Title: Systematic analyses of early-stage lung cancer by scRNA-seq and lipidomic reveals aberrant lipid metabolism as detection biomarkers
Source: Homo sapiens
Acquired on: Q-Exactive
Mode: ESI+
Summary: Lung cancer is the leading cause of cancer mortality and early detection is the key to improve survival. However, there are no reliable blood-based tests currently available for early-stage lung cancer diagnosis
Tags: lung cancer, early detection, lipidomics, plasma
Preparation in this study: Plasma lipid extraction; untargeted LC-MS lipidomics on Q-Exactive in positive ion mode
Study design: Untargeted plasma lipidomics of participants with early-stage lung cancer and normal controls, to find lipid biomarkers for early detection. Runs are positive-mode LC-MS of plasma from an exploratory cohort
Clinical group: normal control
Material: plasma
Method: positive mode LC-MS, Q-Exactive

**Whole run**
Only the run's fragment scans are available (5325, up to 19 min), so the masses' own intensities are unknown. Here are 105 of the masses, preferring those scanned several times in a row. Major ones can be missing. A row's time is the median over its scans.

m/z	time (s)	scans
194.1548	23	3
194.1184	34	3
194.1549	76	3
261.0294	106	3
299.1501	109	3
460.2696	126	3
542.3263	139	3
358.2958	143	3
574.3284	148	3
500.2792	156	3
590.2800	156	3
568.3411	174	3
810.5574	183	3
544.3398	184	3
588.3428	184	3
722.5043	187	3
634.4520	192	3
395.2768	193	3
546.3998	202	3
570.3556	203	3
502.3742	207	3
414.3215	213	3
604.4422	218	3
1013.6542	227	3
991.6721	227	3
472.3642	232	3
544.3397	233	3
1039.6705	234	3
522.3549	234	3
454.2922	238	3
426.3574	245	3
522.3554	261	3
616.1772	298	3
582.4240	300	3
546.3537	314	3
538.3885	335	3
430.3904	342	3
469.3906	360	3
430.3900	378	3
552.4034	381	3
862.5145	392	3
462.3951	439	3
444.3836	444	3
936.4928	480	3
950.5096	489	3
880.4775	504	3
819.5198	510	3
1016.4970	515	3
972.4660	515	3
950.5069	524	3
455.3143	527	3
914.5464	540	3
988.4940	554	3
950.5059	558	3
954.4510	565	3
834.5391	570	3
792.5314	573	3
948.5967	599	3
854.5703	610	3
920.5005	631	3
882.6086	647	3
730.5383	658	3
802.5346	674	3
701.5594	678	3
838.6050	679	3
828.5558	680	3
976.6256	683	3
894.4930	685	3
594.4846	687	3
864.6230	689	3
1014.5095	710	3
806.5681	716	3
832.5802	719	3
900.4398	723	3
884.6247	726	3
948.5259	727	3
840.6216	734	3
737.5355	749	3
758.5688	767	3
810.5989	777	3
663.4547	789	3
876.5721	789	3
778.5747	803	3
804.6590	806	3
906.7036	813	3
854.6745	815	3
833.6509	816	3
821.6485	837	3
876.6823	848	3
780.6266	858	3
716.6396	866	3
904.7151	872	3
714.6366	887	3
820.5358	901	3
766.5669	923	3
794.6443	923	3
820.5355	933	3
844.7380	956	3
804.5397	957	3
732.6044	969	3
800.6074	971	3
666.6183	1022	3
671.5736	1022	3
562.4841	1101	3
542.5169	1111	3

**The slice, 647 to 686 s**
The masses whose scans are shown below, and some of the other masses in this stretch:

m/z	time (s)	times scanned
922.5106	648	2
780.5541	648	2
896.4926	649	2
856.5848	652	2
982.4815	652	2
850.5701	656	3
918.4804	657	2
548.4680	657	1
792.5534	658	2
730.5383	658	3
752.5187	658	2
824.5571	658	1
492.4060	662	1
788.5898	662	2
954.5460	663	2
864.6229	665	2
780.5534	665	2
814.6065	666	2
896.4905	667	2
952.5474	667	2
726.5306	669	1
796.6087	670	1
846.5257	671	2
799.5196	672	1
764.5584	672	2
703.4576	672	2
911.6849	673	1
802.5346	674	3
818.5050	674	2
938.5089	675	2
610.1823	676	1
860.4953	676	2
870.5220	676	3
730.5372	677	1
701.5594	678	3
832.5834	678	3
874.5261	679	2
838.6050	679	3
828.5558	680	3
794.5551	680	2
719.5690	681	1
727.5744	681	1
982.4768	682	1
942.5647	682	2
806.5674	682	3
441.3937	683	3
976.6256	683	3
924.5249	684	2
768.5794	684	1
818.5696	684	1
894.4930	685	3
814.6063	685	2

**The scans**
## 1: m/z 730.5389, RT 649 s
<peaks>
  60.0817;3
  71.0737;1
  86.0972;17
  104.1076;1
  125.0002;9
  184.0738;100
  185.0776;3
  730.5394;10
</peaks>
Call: PC 32:2, C40H76NO8P, [M+H]+; phosphatidylcholine by its class-specific fragments.
Peak assignments: 730.5394 C40H77NO8P+ precursor | 125.0002 C2H6O4P+ | 86.0972 C5H12N+

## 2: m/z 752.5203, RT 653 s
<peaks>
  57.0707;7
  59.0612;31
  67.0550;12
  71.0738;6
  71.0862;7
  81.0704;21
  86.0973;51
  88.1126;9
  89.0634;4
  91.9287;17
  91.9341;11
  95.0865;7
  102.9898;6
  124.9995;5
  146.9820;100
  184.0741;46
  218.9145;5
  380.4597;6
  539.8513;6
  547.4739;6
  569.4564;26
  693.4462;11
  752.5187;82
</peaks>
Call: Appears at about the same time as scan 1, and the two masses fit one molecule, C40H76NO8P, as [M+H]+ there and [M+Na]+ here. So this ion is probably C40H76NNaO8P+.
Peak assignments: 752.5187 C40H76NNaO8P+ precursor | 693.4462 C37H67NaO8P+ (C3H9N lost) | 146.9820 C2H5NaO4P+ | 95.0865 C7H11+ | 88.1126 C5H14N+ | 86.0973 C5H12N+ | 81.0704 C6H9+ | 71.0862 C5H11+ | 67.0550 C5H7+ | 57.0707 C4H9+

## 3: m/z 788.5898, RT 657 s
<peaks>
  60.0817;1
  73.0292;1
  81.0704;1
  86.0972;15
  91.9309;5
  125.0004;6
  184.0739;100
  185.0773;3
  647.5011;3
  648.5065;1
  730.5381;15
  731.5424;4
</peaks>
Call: Best ion formula, uncertain: C42H83N3O8P+. (p = 0.67).
Peak assignments: 730.5381 C40H77NO8P+ (C2H6N2 lost) | 125.0004 C2H6O4P+ | 86.0972 C5H12N+

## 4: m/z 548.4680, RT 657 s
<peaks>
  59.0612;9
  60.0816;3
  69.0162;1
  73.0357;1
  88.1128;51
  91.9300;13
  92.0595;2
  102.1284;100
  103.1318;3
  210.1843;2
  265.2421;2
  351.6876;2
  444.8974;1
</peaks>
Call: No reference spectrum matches. Formula: undetermined. Low-mass fragments fit 102.1284 C6H16N+, 88.1128 C5H14N+, 59.0612 C2H7N2+.

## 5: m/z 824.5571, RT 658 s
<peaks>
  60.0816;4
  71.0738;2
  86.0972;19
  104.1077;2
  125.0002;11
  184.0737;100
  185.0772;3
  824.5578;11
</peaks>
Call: Probably PC 36:2, C44H84NO8P, as [M+K]+. This ion alone may not settle the call. (p = 0.71).
Peak assignments: 824.5578 C44H84KNO8P+ precursor | 86.0972 C5H12N+

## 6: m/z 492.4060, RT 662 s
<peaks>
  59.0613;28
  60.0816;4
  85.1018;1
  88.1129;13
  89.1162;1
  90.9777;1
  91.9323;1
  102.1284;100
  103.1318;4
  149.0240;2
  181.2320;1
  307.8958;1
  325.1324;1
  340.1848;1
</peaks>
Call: Best ion formula, uncertain: C30H54NO4+. (p = 0.65).
Peak assignments: 102.1284 C6H16N+ | 88.1129 C5H14N+ | 60.0816 C3H10N+

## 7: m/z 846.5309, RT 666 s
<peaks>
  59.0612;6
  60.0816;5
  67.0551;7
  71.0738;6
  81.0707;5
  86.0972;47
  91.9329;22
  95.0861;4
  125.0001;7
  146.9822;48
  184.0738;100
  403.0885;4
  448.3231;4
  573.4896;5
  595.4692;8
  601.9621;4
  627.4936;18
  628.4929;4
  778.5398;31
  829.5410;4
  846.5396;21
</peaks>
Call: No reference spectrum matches. Formula: undetermined. Low-mass fragments fit 86.0972 C5H12N+, 67.0551 C5H7+, 59.0612 C2H7N2+.

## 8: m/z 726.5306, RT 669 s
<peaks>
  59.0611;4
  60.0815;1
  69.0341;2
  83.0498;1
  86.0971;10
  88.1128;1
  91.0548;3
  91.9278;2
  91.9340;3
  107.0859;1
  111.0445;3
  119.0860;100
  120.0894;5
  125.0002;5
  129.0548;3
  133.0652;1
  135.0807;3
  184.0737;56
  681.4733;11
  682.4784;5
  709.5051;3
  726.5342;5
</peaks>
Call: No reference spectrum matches. Formula: undetermined. Neutral losses: C2H7N to 681.4733. Low-mass fragments fit 119.0860 C9H11+, 86.0971 C5H12N+.

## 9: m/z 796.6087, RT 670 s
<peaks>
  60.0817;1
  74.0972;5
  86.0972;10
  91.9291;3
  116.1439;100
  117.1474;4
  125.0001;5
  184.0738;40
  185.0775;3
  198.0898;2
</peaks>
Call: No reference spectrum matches. Formula: undetermined. Low-mass fragments fit 116.1439 C7H18N+, 86.0972 C5H12N+.

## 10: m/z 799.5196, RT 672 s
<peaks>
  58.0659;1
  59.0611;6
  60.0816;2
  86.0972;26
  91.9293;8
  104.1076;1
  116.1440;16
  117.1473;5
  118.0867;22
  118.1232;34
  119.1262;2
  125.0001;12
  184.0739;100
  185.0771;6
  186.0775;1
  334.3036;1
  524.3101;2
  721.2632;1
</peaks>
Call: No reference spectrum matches. Formula: undetermined. Low-mass fragments fit 118.1232 C6H16NO+, 118.0867 C5H12NO2+, 116.1440 C7H18N+, 86.0972 C5H12N+, 59.0611 C2H7N2+.

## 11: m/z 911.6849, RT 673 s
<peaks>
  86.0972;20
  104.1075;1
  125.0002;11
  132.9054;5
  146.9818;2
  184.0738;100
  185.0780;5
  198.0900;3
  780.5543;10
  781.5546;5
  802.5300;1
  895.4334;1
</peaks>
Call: Probably PS O-45:5, C51H92NO9P, as [M+NH4]+. (p = 0.73).
Peak assignments: 780.5543 C44H79NO8P+ | 86.0972 C5H12N+

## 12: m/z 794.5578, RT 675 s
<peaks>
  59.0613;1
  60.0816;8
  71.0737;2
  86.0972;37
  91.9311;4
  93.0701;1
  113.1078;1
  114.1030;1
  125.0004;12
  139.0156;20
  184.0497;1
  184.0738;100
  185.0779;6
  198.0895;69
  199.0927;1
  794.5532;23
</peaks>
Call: Best ion formula, uncertain: C45H79NO8P+.

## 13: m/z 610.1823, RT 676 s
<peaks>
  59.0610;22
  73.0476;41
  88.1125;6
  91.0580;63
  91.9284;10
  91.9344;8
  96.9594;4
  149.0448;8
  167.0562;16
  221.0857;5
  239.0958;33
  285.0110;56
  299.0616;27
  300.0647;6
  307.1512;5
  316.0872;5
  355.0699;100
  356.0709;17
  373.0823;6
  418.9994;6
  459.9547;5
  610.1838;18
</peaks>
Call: Likely siloxane background ion. (p = 0.95)

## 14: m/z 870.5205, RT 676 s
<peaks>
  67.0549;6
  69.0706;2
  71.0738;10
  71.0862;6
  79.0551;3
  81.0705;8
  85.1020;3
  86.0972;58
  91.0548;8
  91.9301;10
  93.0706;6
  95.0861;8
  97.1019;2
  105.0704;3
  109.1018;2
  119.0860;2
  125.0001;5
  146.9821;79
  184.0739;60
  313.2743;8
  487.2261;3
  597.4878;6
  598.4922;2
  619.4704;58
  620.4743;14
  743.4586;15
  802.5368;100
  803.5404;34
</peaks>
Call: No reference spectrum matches. Formula: undetermined. Low-mass fragments fit 95.0861 C7H11+, 93.0706 C7H9+, 91.0548 C7H7+, 86.0972 C5H12N+, 81.0705 C6H9+, 71.0862 C5H11+, 67.0549 C5H7+.

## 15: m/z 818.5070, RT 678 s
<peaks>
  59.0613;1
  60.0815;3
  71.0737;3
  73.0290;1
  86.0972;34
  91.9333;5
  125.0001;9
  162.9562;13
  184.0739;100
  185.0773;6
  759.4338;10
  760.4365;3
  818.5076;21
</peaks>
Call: A weak lead: PC 36:5, C44H78NO8P, [M+K]+. This ion alone may not settle the call. (p = 0.52).
Peak assignments: 818.5076 C44H78KNO8P+ precursor | 162.9562 C2H5KO4P+ | 86.0972 C5H12N+

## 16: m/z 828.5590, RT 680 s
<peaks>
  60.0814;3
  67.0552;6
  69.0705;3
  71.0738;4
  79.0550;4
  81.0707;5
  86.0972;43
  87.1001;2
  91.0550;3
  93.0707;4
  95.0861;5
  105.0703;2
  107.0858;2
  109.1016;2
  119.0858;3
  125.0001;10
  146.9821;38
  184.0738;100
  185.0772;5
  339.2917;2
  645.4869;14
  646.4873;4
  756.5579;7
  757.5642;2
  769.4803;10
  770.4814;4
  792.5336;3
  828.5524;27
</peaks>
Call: Probably PC 40:9, C48H78NO8P, as [M+H]+. (p = 0.80).
Peak assignments: 828.5524 C48H79NO8P+ precursor | 769.4803 C45H70O8P+ (C3H9N lost) | 125.0001 C2H6O4P+ | 95.0861 C7H11+ | 93.0707 C7H9+ | 86.0972 C5H12N+ | 81.0707 C6H9+ | 67.0552 C5H7+

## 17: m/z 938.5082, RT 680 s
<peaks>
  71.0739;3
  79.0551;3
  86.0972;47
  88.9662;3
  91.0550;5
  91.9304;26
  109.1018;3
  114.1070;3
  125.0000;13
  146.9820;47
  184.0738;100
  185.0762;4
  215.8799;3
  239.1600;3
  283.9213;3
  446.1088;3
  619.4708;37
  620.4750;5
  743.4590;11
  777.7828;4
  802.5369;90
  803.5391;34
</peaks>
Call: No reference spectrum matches. Formula: undetermined. Low-mass fragments fit 91.0550 C7H7+, 86.0972 C5H12N+.

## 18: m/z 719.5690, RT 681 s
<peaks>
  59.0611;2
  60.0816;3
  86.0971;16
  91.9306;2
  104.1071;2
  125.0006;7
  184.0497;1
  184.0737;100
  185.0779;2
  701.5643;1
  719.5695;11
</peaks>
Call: Likely formula C39H79N2O7P ([M+H]+, ion C39H80N2O7P+). (p = 0.87).
Peak assignments: 719.5695 C39H80N2O7P+ precursor | 125.0006 C2H6O4P+ | 86.0971 C5H12N+

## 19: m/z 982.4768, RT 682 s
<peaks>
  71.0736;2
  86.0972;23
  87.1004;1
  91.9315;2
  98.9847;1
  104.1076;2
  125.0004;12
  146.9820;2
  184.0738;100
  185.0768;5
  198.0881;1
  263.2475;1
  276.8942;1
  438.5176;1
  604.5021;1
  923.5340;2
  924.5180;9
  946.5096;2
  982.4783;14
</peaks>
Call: Best ion formula, uncertain: C49H79KNNaO13P+. This ion alone may not settle the call. (p = 0.54).
Peak assignments: 982.4783 C49H79KNNaO13P+ precursor | 86.0972 C5H12N+

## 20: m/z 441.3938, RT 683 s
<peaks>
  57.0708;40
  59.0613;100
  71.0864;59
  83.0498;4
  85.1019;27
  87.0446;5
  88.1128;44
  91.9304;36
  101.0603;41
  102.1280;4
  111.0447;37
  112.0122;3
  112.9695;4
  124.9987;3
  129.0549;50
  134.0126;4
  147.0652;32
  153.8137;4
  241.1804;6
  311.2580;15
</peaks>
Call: Likely formula C27H52O4 ([M+H]+, ion C27H53O4+). (p = 0.90).
Candidates for C27H52O4 [M+H]+, with the chance of each: CCCCCCCCCCCCCOC(=O)CCCCC(=O)OCCCCCCCC (in silico): 0.14 | other: 0.86
Peak assignments: 311.2580 C19H35O3+ | 241.1804 C14H25O3+ | 147.0652 C6H11O4+ | 129.0549 C6H9O3+ | 111.0447 C6H7O2+ | 101.0603 C5H9O2+ | 87.0446 C4H7O2+ | 85.1019 C6H13+ | 71.0864 C5H11+ | 57.0708 C4H9+

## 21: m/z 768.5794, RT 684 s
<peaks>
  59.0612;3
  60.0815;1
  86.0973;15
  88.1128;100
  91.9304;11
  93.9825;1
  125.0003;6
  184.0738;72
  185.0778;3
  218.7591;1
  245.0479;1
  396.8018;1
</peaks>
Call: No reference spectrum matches. Formula: undetermined. Low-mass fragments fit 88.1128 C5H14N+, 86.0973 C5H12N+.

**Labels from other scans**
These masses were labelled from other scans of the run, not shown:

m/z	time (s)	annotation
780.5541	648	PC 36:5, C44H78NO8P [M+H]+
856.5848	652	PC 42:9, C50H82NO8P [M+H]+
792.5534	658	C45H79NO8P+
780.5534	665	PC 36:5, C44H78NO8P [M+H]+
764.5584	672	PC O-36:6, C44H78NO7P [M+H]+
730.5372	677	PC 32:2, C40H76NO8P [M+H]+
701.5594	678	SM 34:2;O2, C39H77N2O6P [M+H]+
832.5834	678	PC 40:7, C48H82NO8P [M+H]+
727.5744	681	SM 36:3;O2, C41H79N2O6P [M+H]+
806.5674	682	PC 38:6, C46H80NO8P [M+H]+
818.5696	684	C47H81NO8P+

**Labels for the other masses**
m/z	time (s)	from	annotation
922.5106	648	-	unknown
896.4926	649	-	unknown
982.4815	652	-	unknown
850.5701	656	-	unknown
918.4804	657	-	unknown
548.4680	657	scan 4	unknown
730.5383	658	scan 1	PC 32:2, C40H76NO8P [M+H]+
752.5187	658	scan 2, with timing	probably [M+Na]+ of the molecule that gives 730.5383 (PC 32:2)
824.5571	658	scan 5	likely PC 36:2, C44H84NO8P [M+K]+
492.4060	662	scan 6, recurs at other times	tentatively C30H54NO4+ (perhaps background, or a peak's tail)
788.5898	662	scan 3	tentatively C42H83N3O8P+
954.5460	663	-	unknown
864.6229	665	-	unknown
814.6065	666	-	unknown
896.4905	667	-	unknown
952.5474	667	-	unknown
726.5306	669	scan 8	unknown
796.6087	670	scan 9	unknown
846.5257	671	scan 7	unknown
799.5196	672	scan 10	unknown
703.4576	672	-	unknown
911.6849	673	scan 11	likely PS O-45:5, C51H92NO9P [M+NH4]+
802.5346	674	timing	probably [M+Na]+ of the molecule that gives 818.5050 (tentatively PC 36:5)
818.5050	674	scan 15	tentatively PC 36:5, C44H78NO8P [M+K]+
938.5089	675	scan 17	unknown
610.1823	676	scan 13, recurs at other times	probably a siloxane background ion (perhaps background, or a peak's tail)
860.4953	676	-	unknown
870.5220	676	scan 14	unknown
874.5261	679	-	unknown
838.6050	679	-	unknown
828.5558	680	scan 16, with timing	likely PC 40:9, C48H78NO8P [M+H]+, though it may just be [M+Na]+ of the molecule that gives 806.5674 (PC 38:6)
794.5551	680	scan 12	perhaps an isotope peak of C45H79NO8P+
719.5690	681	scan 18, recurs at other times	probably C39H79N2O7P [M+H]+ (perhaps background, or a peak's tail)
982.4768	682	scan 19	tentatively C49H79KNNaO13P+
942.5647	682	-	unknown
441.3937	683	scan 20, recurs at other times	probably C27H52O4 [M+H]+ (perhaps background, or a peak's tail)
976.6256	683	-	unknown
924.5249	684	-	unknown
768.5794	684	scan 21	unknown
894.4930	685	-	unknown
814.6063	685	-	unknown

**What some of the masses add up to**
- At 658 s, 2 masses probably come from one molecule, PC 32:2 (C40H76NO8P): 730.5383 [M+H]+ and 752.5187 [M+Na]+.
- At 674 s, 2 masses probably come from one molecule, tentatively PC 36:5 (C44H78NO8P): 818.5050 [M+K]+ and 802.5346 [M+Na]+.